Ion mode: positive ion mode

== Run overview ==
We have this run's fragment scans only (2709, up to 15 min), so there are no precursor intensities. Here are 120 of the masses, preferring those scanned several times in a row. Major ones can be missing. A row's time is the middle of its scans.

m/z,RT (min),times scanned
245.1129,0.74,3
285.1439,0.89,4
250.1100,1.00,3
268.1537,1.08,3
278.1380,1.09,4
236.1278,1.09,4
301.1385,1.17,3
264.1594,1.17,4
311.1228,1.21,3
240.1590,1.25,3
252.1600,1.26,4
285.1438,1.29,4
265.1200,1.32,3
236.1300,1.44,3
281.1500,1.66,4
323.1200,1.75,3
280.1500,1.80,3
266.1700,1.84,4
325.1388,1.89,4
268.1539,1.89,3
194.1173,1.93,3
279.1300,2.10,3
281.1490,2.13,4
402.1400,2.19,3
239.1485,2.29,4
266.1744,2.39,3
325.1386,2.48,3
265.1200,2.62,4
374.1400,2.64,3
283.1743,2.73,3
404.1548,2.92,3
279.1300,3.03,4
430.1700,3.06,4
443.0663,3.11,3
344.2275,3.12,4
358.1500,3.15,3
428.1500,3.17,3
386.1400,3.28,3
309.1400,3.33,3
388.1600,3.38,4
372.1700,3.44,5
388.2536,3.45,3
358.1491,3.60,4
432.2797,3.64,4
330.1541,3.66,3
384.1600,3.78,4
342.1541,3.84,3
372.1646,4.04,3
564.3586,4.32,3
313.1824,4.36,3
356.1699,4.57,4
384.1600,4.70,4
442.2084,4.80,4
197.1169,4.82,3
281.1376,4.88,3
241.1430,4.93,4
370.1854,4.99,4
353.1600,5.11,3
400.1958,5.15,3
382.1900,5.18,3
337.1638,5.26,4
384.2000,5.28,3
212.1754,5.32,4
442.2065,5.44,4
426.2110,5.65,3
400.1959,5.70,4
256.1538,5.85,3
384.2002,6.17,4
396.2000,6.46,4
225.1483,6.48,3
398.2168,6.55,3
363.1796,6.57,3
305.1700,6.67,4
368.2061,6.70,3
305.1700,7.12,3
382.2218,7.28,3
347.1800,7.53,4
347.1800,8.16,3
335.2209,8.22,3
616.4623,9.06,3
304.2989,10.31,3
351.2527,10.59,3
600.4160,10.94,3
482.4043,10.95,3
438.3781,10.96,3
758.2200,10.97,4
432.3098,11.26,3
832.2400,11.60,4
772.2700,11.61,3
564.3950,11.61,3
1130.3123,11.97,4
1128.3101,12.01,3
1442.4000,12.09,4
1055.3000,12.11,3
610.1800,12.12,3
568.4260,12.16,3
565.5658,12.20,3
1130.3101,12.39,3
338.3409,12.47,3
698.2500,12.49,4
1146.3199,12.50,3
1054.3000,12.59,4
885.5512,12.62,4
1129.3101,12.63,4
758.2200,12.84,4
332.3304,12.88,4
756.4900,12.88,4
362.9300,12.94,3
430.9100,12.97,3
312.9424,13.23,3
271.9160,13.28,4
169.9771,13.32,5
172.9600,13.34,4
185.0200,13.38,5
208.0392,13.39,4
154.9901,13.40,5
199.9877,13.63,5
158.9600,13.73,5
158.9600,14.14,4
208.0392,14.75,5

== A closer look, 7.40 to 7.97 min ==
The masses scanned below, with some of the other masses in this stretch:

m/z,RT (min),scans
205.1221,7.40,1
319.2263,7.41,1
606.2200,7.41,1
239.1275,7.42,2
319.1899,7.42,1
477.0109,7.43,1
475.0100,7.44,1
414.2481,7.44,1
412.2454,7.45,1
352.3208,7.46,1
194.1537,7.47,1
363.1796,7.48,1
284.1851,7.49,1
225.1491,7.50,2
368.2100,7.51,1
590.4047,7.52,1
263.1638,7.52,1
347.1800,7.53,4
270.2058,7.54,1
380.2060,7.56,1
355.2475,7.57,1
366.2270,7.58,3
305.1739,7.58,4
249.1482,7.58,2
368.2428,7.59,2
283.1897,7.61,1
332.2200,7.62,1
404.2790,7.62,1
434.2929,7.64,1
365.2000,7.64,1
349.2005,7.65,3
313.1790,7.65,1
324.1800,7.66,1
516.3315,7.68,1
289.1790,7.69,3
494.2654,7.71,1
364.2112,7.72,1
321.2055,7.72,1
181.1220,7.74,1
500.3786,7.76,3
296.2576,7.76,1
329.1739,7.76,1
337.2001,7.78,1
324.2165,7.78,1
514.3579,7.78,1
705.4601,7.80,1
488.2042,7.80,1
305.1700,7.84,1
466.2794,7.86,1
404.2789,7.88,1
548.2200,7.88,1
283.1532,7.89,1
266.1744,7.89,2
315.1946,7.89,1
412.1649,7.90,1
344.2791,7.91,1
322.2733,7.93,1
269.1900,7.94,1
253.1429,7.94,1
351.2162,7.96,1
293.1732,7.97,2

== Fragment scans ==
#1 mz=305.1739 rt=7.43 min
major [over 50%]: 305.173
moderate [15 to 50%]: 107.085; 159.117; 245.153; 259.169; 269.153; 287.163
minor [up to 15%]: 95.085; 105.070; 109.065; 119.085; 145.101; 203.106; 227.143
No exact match. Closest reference: parthenolide, C=C1C(=O)OC2C1CCC(C)=CCCC1(C)OC21 ([M+H]+ 249.1485), shifted by +56.0262 (+C3H4O). (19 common, 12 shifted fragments) Likely C18H24O4, observed as [M+H]+. The formula is firmer than the structure.
Fragment ions: 95.085 = C7H11+; 105.070 = C8H9+; 107.085 = C8H11+ (loss of C10H14O4); 109.065 = C7H9O+ (loss of C11H16O3); 119.085 = C9H11+ (loss of C9H14O4); 159.117 = C12H15+ (loss of C6H10O4); 203.106 = C13H15O2+ (loss of C5H10O2); 227.143 = C16H19O+ (loss of C2H6O3); 245.153 = C16H21O2+ (loss of C2H4O2); 259.169 = C17H23O2+ (loss of CH2O2); 269.153 = C18H21O2+ (loss of 2 H2O); 287.163 = C18H23O3+ (loss of H2O); 305.173 = precursor

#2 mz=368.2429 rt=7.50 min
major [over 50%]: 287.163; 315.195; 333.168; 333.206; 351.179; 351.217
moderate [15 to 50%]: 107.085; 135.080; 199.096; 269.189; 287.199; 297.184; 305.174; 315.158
C20H34NO5+; most likely C20H30O5 as [M+NH4]+. No structure assigned. (p = 0.98).
Fragment ions: 107.085 = C8H11+; 135.080 = C9H11O+; 199.096 = C10H15O4+ (loss of C10H19NO); 269.189 = C19H25O+; 287.163 = C18H23O3+; 287.199 = C19H27O2+; 297.184 = C20H25O2+; 305.174 = C18H25O4+; 315.195 = C20H27O3+ (loss of 2 H2O + NH3); 333.206 = C20H29O4+ (loss of H2O + NH3); 351.217 = C20H31O5+ (loss of NH3)

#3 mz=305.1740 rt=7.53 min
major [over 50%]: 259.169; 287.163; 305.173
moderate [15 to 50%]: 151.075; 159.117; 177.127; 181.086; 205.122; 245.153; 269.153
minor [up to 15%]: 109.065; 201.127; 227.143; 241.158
Ion formula C18H25O4+; adduct and structure open. Possibly formed in the source. (p = 1.00).
Fragment ions: 109.065 = C7H9O+ (loss of C11H16O3); 151.075 = C9H11O2+ (loss of C9H14O2); 159.117 = C12H15+ (loss of C6H10O4); 177.127 = C12H17O+ (loss of C6H8O3); 181.086 = C10H13O3+ (loss of C8H12O); 201.127 = C14H17O+ (loss of C4H8O3); 205.122 = C13H17O2+ (loss of C5H8O2); 227.143 = C16H19O+ (loss of C2H6O3); 241.158 = C17H21O+ (loss of CH2O2 + H2O); 245.153 = C16H21O2+ (loss of C2H4O2); 259.169 = C17H23O2+ (loss of CH2O2); 269.153 = C18H21O2+ (loss of 2 H2O); 287.163 = C18H23O3+ (loss of H2O); 305.173 = precursor

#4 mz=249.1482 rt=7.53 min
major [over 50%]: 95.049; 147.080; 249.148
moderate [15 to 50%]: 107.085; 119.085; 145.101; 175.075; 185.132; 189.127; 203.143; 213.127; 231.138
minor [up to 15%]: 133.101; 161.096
C15H21O3+; most likely C15H20O3 as [M+H]+. No structure assigned. (p = 0.80).
Fragment ions: 95.049 = C6H7O+ (loss of C9H14O2); 107.085 = C8H11+ (loss of C7H10O3); 119.085 = C9H11+ (loss of C6H10O3); 147.080 = C10H11O+ (loss of C5H10O2); 161.096 = C11H13O+ (loss of C4H8O2); 175.075 = C11H11O2+ (loss of C4H10O); 185.132 = C14H17+ (loss of CH2O2 + H2O); 189.127 = C13H17O+ (loss of C2H4O2); 203.143 = C14H19O+ (loss of CH2O2); 213.127 = C15H17O+ (loss of 2 H2O); 231.138 = C15H19O2+ (loss of H2O); 249.148 = precursor

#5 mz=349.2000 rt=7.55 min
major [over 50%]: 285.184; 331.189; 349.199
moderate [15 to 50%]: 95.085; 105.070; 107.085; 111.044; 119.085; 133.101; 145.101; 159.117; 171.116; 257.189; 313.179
Ion formula C20H29O5+; adduct and structure open. (p = 1.00). Class: Prenol lipids.
Fragment ions: 95.085 = C7H11+; 105.070 = C8H9+; 107.085 = C8H11+; 111.044 = C6H7O2+; 119.085 = C9H11+; 159.117 = C12H15+ (loss of C8H14O5); 171.116 = C13H15+ (loss of C7H14O5); 257.189 = C18H25O+ (loss of C2H4O4); 285.184 = C19H25O2+ (loss of CH2O2 + H2O); 313.179 = C20H25O3+ (loss of 2 H2O); 331.189 = C20H27O4+ (loss of H2O); 349.199 = precursor

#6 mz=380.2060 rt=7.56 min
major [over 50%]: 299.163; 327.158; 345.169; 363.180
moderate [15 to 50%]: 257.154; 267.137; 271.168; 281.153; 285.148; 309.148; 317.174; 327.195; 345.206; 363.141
C20H30NO6+; most likely C20H26O6 as [M+NH4]+. No structure assigned. (p = 0.99).
Fragment ions: 257.154 = C17H21O2+ (loss of C3H9NO4); 267.137 = C18H19O2+; 271.168 = C18H23O2+ (loss of C2H7NO4); 281.153 = C19H21O2+; 285.148 = C18H21O3+; 299.163 = C19H23O3+; 309.148 = C20H21O3+; 317.174 = C19H25O4+ (loss of CH5NO2); 327.158 = C20H23O4+ (loss of 2 H2O + NH3); 345.169 = C20H25O5+ (loss of H2O + NH3); 363.180 = C20H27O6+ (loss of NH3)

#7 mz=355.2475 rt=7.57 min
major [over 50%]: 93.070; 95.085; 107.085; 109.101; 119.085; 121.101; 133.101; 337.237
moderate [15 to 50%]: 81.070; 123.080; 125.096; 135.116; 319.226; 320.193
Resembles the [M+H-H2O]+ spectrum of FA 18:2;O3 (m/z 311.2217); the precursor differs by +C2H4O. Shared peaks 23, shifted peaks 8. That gives C20H35O5+. The formula is firmer than the structure.
Fragment ions: 81.070 = C6H9+; 93.070 = C7H9+; 95.085 = C7H11+; 107.085 = C8H11+; 109.101 = C8H13+; 119.085 = C9H11+; 123.080 = C8H11O+; 125.096 = C8H13O+; 135.116 = C10H15+; 319.226 = C20H31O3+ (loss of 2 H2O); 337.237 = C20H33O4+ (loss of H2O)

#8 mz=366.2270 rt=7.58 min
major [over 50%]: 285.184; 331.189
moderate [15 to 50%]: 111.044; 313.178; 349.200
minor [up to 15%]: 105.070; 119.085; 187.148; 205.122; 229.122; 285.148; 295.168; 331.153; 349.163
C20H32NO5+; most likely C20H28O5 as [M+NH4]+. No structure assigned. (p = 1.00). Class: Prenol lipids.
Structure candidates for C20H28O5 [M+NH4]+, most likely first: CC1CC(O)C2(C)C(C(=O)O)=CCCC2C1(C)CCC1=CCOC1=O, p=0.14; CC1=CCCC2C1(C(=O)O)CCC(C)C2(C)CCC1=CC(O)OC1=O, p=0.04; none of these, p=0.82
Fragment ions: 105.070 = C8H9+; 111.044 = C6H7O2+; 119.085 = C9H11+; 187.148 = C14H19+ (loss of C6H13NO5); 205.122 = C13H17O2+ (loss of C7H15NO3); 285.148 = C18H21O3+; 285.184 = C19H25O2+; 295.168 = C20H23O2+; 313.178 = C20H25O3+ (loss of 2 H2O + NH3); 331.189 = C20H27O4+ (loss of H2O + NH3); 349.200 = C20H29O5+ (loss of NH3)

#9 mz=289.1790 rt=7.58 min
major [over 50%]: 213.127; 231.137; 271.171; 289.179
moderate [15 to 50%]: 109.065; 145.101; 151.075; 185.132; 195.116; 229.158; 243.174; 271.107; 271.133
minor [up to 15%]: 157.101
Ion formula C18H25O3+; adduct and structure open. (p = 0.99).
Fragment ions: 109.065 = C7H9O+ (loss of C11H16O2); 151.075 = C9H11O2+ (loss of C9H14O); 157.101 = C12H13+ (loss of C6H12O3); 185.132 = C14H17+ (loss of C4H8O3); 195.116 = C15H15+; 213.127 = C15H17O+ (loss of C3H8O2); 229.158 = C16H21O+ (loss of C2H4O2); 231.137 = C15H19O2+ (loss of C3H6O); 243.174 = C17H23O+ (loss of CH2O2); 289.179 = precursor

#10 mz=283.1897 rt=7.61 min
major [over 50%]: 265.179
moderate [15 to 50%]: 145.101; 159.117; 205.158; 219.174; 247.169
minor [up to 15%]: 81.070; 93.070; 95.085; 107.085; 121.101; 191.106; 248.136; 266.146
C16H27O4+; most likely C16H26O4 as [M+H]+. No structure assigned. (p = 0.95).
Fragment ions: 81.070 = C6H9+; 93.070 = C7H9+ (loss of C9H18O4); 95.085 = C7H11+ (loss of C9H16O4); 107.085 = C8H11+ (loss of C8H16O4); 205.158 = C14H21O+ (loss of C2H6O3); 219.174 = C15H23O+ (loss of CH2O2 + H2O); 247.169 = C16H23O2+ (loss of 2 H2O); 265.179 = C16H25O3+ (loss of H2O)

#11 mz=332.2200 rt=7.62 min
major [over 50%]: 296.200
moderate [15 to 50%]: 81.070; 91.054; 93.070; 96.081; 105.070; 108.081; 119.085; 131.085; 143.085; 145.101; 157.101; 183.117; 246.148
Ion formula C20H30NO3+; adduct and structure open. (p = 1.00).
Fragment ions: 81.070 = C6H9+; 91.054 = C7H7+; 93.070 = C7H9+; 96.081 = C6H10N+; 105.070 = C8H9+; 108.081 = C7H10N+; 119.085 = C9H11+; 131.085 = C10H11+; 143.085 = C11H11+ (loss of C9H19NO3); 157.101 = C12H13+ (loss of C8H17NO3); 183.117 = C14H15+ (loss of C6H15NO3); 246.148 = C15H20NO2+ (loss of C5H10O); 296.200 = C20H26NO+ (loss of 2 H2O)

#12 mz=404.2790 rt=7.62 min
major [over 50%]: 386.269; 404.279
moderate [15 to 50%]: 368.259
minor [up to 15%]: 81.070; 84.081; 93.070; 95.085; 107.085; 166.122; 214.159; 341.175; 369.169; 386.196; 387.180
C24H38NO4+; most likely C24H37NO4 as [M+H]+. No structure assigned. (p = 0.96).
Fragment ions: 81.070 = C6H9+; 84.081 = C5H10N+; 93.070 = C7H9+; 95.085 = C7H11+; 107.085 = C8H11+; 166.122 = C10H16NO+; 214.159 = C15H20N+ (loss of C9H18O4); 368.259 = C24H34NO2+ (loss of 2 H2O); 386.269 = C24H36NO3+ (loss of H2O); 404.279 = precursor

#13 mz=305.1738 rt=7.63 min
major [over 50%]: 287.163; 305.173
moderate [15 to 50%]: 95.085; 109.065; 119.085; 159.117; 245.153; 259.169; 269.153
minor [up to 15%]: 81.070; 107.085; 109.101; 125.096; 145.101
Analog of parthenolide (C=C1C(=O)OC2C1CCC(C)=CCCC1(C)OC21); mass difference +56.0262, +C3H4O. 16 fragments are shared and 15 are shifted. So [M+H]+ of C18H24O4. The link is tentative.
Fragment ions: 81.070 = C6H9+; 95.085 = C7H11+; 107.085 = C8H11+ (loss of C10H14O4); 109.065 = C7H9O+ (loss of C11H16O3); 109.101 = C8H13+ (loss of C10H12O4); 119.085 = C9H11+ (loss of C9H14O4); 125.096 = C8H13O+ (loss of C10H12O3); 159.117 = C12H15+ (loss of C6H10O4); 245.153 = C16H21O2+ (loss of C2H4O2); 259.169 = C17H23O2+ (loss of CH2O2); 269.153 = C18H21O2+ (loss of 2 H2O); 287.163 = C18H23O3+ (loss of H2O); 305.173 = precursor

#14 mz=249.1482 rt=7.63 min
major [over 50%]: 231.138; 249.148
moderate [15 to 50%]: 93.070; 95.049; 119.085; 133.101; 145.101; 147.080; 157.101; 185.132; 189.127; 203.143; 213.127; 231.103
C15H21O3+; most likely C15H20O3 as [M+H]+. No structure assigned. (p = 0.81). Class: Prenol lipids.
Fragment ions: 93.070 = C7H9+ (loss of C8H12O3); 95.049 = C6H7O+ (loss of C9H14O2); 119.085 = C9H11+ (loss of C6H10O3); 147.080 = C10H11O+ (loss of C5H10O2); 157.101 = C12H13+ (loss of C3H8O3); 185.132 = C14H17+ (loss of CH2O2 + H2O); 189.127 = C13H17O+ (loss of C2H4O2); 203.143 = C14H19O+ (loss of CH2O2); 213.127 = C15H17O+ (loss of 2 H2O); 231.138 = C15H19O2+ (loss of H2O); 249.148 = precursor

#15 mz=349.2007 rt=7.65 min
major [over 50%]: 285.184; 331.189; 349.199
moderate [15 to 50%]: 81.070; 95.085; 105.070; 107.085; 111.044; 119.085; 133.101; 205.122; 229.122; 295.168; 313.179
Ion formula C20H29O5+; adduct and structure open. (p = 1.00). Class: Prenol lipids.
Fragment ions: 81.070 = C6H9+; 95.085 = C7H11+; 105.070 = C8H9+; 107.085 = C8H11+; 111.044 = C6H7O2+; 119.085 = C9H11+; 205.122 = C13H17O2+ (loss of C7H12O3); 229.122 = C15H17O2+ (loss of C5H12O3); 285.184 = C19H25O2+ (loss of CH2O2 + H2O); 295.168 = C20H23O2+ (loss of 3 H2O); 313.179 = C20H25O3+ (loss of 2 H2O); 331.189 = C20H27O4+ (loss of H2O); 349.199 = precursor

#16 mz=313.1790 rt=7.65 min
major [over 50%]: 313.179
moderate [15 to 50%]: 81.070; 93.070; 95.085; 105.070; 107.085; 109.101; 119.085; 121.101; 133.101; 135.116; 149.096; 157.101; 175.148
Appears at about the same time as scan 8, and the two masses fit one molecule, C20H28O5, as [M+NH4]+ there and [M+H-2H2O]+ here. That would make the ion C20H25O3+.
Fragment ions: 81.070 = C6H9+; 93.070 = C7H9+; 95.085 = C7H11+; 105.070 = C8H9+; 107.085 = C8H11+; 109.101 = C8H13+; 119.085 = C9H11+ (loss of C11H14O3); 135.116 = C10H15+ (loss of C10H10O3); 149.096 = C10H13O+ (loss of C10H12O2); 157.101 = C12H13+ (loss of C8H12O3); 175.148 = C13H19+ (loss of C7H6O3); 313.179 = precursor

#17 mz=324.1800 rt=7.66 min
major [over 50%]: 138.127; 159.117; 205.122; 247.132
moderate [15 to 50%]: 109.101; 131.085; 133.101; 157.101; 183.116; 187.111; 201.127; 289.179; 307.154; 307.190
Ion formula C17H26NO5+; adduct and structure open. (p = 1.00).
Fragment ions: 109.101 = C8H13+; 131.085 = C10H11+ (loss of C7H15NO5); 157.101 = C12H13+ (loss of C5H13NO5); 159.117 = C12H15+ (loss of C5H11NO5); 183.116 = C14H15+; 187.111 = C13H15O+ (loss of C4H11NO4); 201.127 = C14H17O+ (loss of C3H9NO4); 205.122 = C13H17O2+ (loss of C4H9NO3); 247.132 = C15H19O3+ (loss of C2H7NO2); 307.154 = C17H23O5+ (loss of NH3)

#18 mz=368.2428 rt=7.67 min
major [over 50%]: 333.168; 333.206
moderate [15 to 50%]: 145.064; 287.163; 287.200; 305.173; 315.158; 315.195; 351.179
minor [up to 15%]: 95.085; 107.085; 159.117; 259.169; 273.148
C20H34NO5+; most likely C20H30O5 as [M+NH4]+. No structure assigned. (p = 0.91).
Fragment ions: 95.085 = C7H11+; 107.085 = C8H11+; 145.064 = C10H9O+; 159.117 = C12H15+; 259.169 = C17H23O2+; 273.148 = C17H21O3+; 287.163 = C18H23O3+; 287.200 = C19H27O2+; 305.173 = C18H25O4+; 315.195 = C20H27O3+ (loss of 2 H2O + NH3); 333.206 = C20H29O4+ (loss of H2O + NH3)

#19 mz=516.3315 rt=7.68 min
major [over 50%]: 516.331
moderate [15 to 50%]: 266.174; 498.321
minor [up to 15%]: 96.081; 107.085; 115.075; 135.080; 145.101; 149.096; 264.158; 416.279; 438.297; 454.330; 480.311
Ion formula C30H46NO6+; adduct and structure open. (p = 1.00).
Fragment ions: 96.081 = C6H10N+; 107.085 = C8H11+; 115.075 = C6H11O2+; 135.080 = C9H11O+; 149.096 = C10H13O+; 264.158 = C15H22NO3+; 266.174 = C15H24NO3+; 416.279 = C25H38NO4+ (loss of C5H8O2); 438.297 = C28H40NO3+ (loss of C2H6O3); 454.330 = C29H44NO3+ (loss of CH2O3); 480.311 = C30H42NO4+ (loss of 2 H2O); 498.321 = C30H44NO5+ (loss of H2O); 516.331 = precursor

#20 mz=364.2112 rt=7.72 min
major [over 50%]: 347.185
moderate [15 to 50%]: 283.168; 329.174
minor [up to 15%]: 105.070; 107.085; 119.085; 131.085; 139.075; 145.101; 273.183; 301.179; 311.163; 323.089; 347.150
C20H30NO5+; most likely C20H26O5 as [M+NH4]+. No structure assigned. (p = 0.98).
Fragment ions: 105.070 = C8H9+; 107.085 = C8H11+; 119.085 = C9H11+; 131.085 = C10H11+; 139.075 = C8H11O2+; 273.183 = C18H25O2+ (loss of C2H5NO3); 283.168 = C19H23O2+; 301.179 = C19H25O3+ (loss of CH5NO2); 311.163 = C20H23O3+ (loss of 2 H2O + NH3); 329.174 = C20H25O4+ (loss of H2O + NH3); 347.185 = C20H27O5+ (loss of NH3)

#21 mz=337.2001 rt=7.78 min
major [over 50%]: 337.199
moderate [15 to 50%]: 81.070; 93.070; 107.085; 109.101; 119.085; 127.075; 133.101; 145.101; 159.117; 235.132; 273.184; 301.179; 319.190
C19H29O5+; most likely C19H28O5 as [M+H]+. No structure assigned. (p = 0.84).
Fragment ions: 81.070 = C6H9+; 93.070 = C7H9+; 107.085 = C8H11+; 109.101 = C8H13+; 119.085 = C9H11+; 127.075 = C7H11O2+; 159.117 = C12H15+ (loss of C7H14O5); 235.132 = C14H19O3+ (loss of C5H10O2); 273.184 = C18H25O2+ (loss of CH2O2 + H2O); 301.179 = C19H25O3+ (loss of 2 H2O); 319.190 = C19H27O4+ (loss of H2O); 337.199 = precursor

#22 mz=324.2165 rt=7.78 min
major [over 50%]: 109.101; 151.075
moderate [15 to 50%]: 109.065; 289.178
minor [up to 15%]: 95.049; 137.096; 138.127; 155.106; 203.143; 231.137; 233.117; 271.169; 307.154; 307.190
Ion formula C18H30NO4+; adduct and structure open. (p = 1.00).
Fragment ions: 95.049 = C6H7O+; 109.065 = C7H9O+; 109.101 = C8H13+; 137.096 = C9H13O+ (loss of C9H17NO3); 151.075 = C9H11O2+ (loss of C9H19NO2); 155.106 = C9H15O2+ (loss of C9H15NO2); 231.137 = C15H19O2+; 289.178 = C18H25O3+ (loss of H2O + NH3); 307.190 = C18H27O4+ (loss of NH3)

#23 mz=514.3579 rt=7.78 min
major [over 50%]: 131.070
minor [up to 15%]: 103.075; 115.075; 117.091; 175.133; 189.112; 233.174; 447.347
C24H52NO10+; most likely C24H48O10 as [M+NH4]+. No structure assigned. (p = 0.98). Class: Organooxygen compounds.
Structure candidates for C24H48O10 [M+NH4]+, most likely first: CC(O)COC(C)COC(C)COC(C)COC(C)COC(C)COC(C)COC(C)C(=O)O (in silico), p=0.13; CC(O)COC(C)COC(C)COC(C)COC(C)COC(C)COC(C)COCCC(=O)O, p=0.10; CC(O)COC(C)COC(C)COC(C)C(=O)OC(C)COC(C)COC(C)COC(C)CO, p=0.04; none of these, p=0.73
Fragment ions: 103.075 = C5H11O2+; 117.091 = C6H13O2+; 131.070 = C6H11O3+; 175.133 = C9H19O3+; 189.112 = C9H17O4+

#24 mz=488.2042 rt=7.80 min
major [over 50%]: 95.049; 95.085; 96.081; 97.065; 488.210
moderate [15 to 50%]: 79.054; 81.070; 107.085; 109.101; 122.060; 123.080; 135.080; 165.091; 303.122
By mass alone: 135.080 C9H11O+, 123.080 C8H11O+, 122.060 C7H8NO+, 109.101 C8H13+, 107.085 C8H11+, 97.065 C6H9O+, 96.081 C6H10N+, 95.085 C7H11+, 95.049 C6H7O+, 81.070 C6H9+, 79.054 C6H7+. Tentative formulas, best first: C29H30NO6+ 0.40. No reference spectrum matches.

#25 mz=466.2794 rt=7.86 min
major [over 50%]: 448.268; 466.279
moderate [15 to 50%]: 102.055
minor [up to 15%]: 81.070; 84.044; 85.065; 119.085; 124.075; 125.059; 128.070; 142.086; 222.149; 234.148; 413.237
Ion formula C25H40NO7+; adduct and structure open. (p = 1.00).
Fragment ions: 84.044 = C4H6NO+; 102.055 = C4H8NO2+; 119.085 = C9H11+; 124.075 = C7H10NO+; 125.059 = C7H9O2+; 142.086 = C7H12NO2+; 222.149 = C13H20NO2+; 234.148 = C14H20NO2+; 448.268 = C25H38NO6+ (loss of H2O); 466.279 = precursor

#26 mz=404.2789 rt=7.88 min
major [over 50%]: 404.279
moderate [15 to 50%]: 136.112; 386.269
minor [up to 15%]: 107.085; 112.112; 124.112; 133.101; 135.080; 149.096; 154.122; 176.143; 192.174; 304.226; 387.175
C24H38NO4+; most likely C24H37NO4 as [M+H]+. No structure assigned. (p = 0.70).
Fragment ions: 107.085 = C8H11+; 112.112 = C7H14N+; 124.112 = C8H14N+; 135.080 = C9H11O+; 136.112 = C9H14N+; 149.096 = C10H13O+; 154.122 = C9H16NO+; 176.143 = C12H18N+; 192.174 = C13H22N+; 304.226 = C19H30NO2+ (loss of C5H8O2); 386.269 = C24H36NO3+ (loss of H2O); 404.279 = precursor

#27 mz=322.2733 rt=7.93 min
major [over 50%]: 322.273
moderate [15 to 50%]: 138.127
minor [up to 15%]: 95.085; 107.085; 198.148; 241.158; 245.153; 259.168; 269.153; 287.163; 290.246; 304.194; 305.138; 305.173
C20H36NO2+; most likely C20H35NO2 as [M+H]+. No structure assigned. (p = 0.87).
Structure candidates for C20H35NO2 [M+H]+, most likely first: CCC(OC)C(C)=CCC(C)C=C1CN2CCCC2C(C)(O)C1, p=0.10; none of these, p=0.90
Fragment ions: 95.085 = C7H11+; 107.085 = C8H11+; 138.127 = C9H16N+ (loss of C11H20O2); 198.148 = C11H20NO2+ (loss of C9H16); 290.246 = C19H32NO+ (loss of CH4O); 322.273 = precursor

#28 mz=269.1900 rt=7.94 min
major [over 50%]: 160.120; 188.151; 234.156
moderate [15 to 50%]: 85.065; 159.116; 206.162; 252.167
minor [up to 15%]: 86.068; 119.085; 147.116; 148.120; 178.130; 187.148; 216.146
By mass alone: 159.116 C12H15+, 147.116 C11H15+, 119.085 C9H11+, 85.065 C5H9O+. Formula: undetermined. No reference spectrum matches.

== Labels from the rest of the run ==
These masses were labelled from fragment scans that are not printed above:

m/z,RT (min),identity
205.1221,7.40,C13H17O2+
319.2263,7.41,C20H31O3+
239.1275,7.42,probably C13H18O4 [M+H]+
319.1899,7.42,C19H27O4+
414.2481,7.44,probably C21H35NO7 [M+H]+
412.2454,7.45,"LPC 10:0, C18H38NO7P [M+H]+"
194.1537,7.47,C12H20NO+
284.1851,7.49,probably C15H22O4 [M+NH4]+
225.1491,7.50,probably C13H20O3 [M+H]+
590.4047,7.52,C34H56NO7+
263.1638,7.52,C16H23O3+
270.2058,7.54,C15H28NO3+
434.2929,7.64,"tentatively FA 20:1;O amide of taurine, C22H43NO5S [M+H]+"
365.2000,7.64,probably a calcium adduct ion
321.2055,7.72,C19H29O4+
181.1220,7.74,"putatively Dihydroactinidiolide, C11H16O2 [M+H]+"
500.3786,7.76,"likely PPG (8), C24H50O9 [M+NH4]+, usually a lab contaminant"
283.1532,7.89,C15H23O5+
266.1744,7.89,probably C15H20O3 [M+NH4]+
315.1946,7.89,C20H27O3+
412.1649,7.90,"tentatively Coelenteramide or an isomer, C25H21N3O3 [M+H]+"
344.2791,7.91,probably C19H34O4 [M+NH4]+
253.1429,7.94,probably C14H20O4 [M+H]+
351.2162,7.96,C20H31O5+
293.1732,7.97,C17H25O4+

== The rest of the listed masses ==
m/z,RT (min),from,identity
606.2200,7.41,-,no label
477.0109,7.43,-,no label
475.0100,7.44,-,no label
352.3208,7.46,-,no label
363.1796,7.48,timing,probably [M+H]+ of the molecule that gives 380.2060 (C20H26O6)
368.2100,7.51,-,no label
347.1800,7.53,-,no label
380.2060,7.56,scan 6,probably C20H26O6 [M+NH4]+
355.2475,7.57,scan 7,C20H35O5+
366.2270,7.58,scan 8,probably C20H28O5 [M+NH4]+
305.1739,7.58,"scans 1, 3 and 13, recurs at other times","probably C18H24O4 [M+H]+ (perhaps background, or a peak's tail)"
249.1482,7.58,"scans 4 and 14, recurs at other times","probably C15H20O3 [M+H]+ (perhaps background, or a peak's tail)"
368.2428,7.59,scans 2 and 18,probably C20H30O5 [M+NH4]+
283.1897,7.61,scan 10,probably C16H26O4 [M+H]+
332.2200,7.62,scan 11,C20H30NO3+
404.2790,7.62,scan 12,probably C24H37NO4 [M+H]+
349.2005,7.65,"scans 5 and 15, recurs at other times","C20H29O5+ (perhaps background, or a peak's tail)"
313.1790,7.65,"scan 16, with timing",probably [M+H-2H2O]+ of the molecule that gives 366.2270 (C20H28O5)
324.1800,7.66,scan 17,C17H26NO5+
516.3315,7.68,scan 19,C30H46NO6+
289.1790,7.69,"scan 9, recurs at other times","C18H25O3+ (perhaps background, or a peak's tail)"
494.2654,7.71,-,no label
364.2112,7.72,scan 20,probably C20H26O5 [M+NH4]+
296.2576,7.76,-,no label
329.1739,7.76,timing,probably [M+H-H2O]+ of the molecule that gives 364.2112 (C20H26O5)
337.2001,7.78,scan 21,probably C19H28O5 [M+H]+
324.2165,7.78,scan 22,C18H30NO4+
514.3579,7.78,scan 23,probably C24H48O10 [M+NH4]+
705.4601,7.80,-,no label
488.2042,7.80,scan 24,no label
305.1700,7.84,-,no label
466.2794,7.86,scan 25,C25H40NO7+
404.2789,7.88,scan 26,probably C24H37NO4 [M+H]+
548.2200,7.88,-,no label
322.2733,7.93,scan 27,probably C20H35NO2 [M+H]+
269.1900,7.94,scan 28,no label

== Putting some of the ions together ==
- At 7.56 min, 2 masses probably come from one molecule, C20H26O6: 380.2060 [M+NH4]+ and 363.1796 [M+H]+.
- At 7.58 min, 2 masses probably come from one molecule, C20H28O5: 366.2270 [M+NH4]+ and 313.1790 [M+H-2H2O]+.
- At 7.72 min, 2 masses probably come from one molecule, C20H26O5: 364.2112 [M+NH4]+ and 329.1739 [M+H-H2O]+.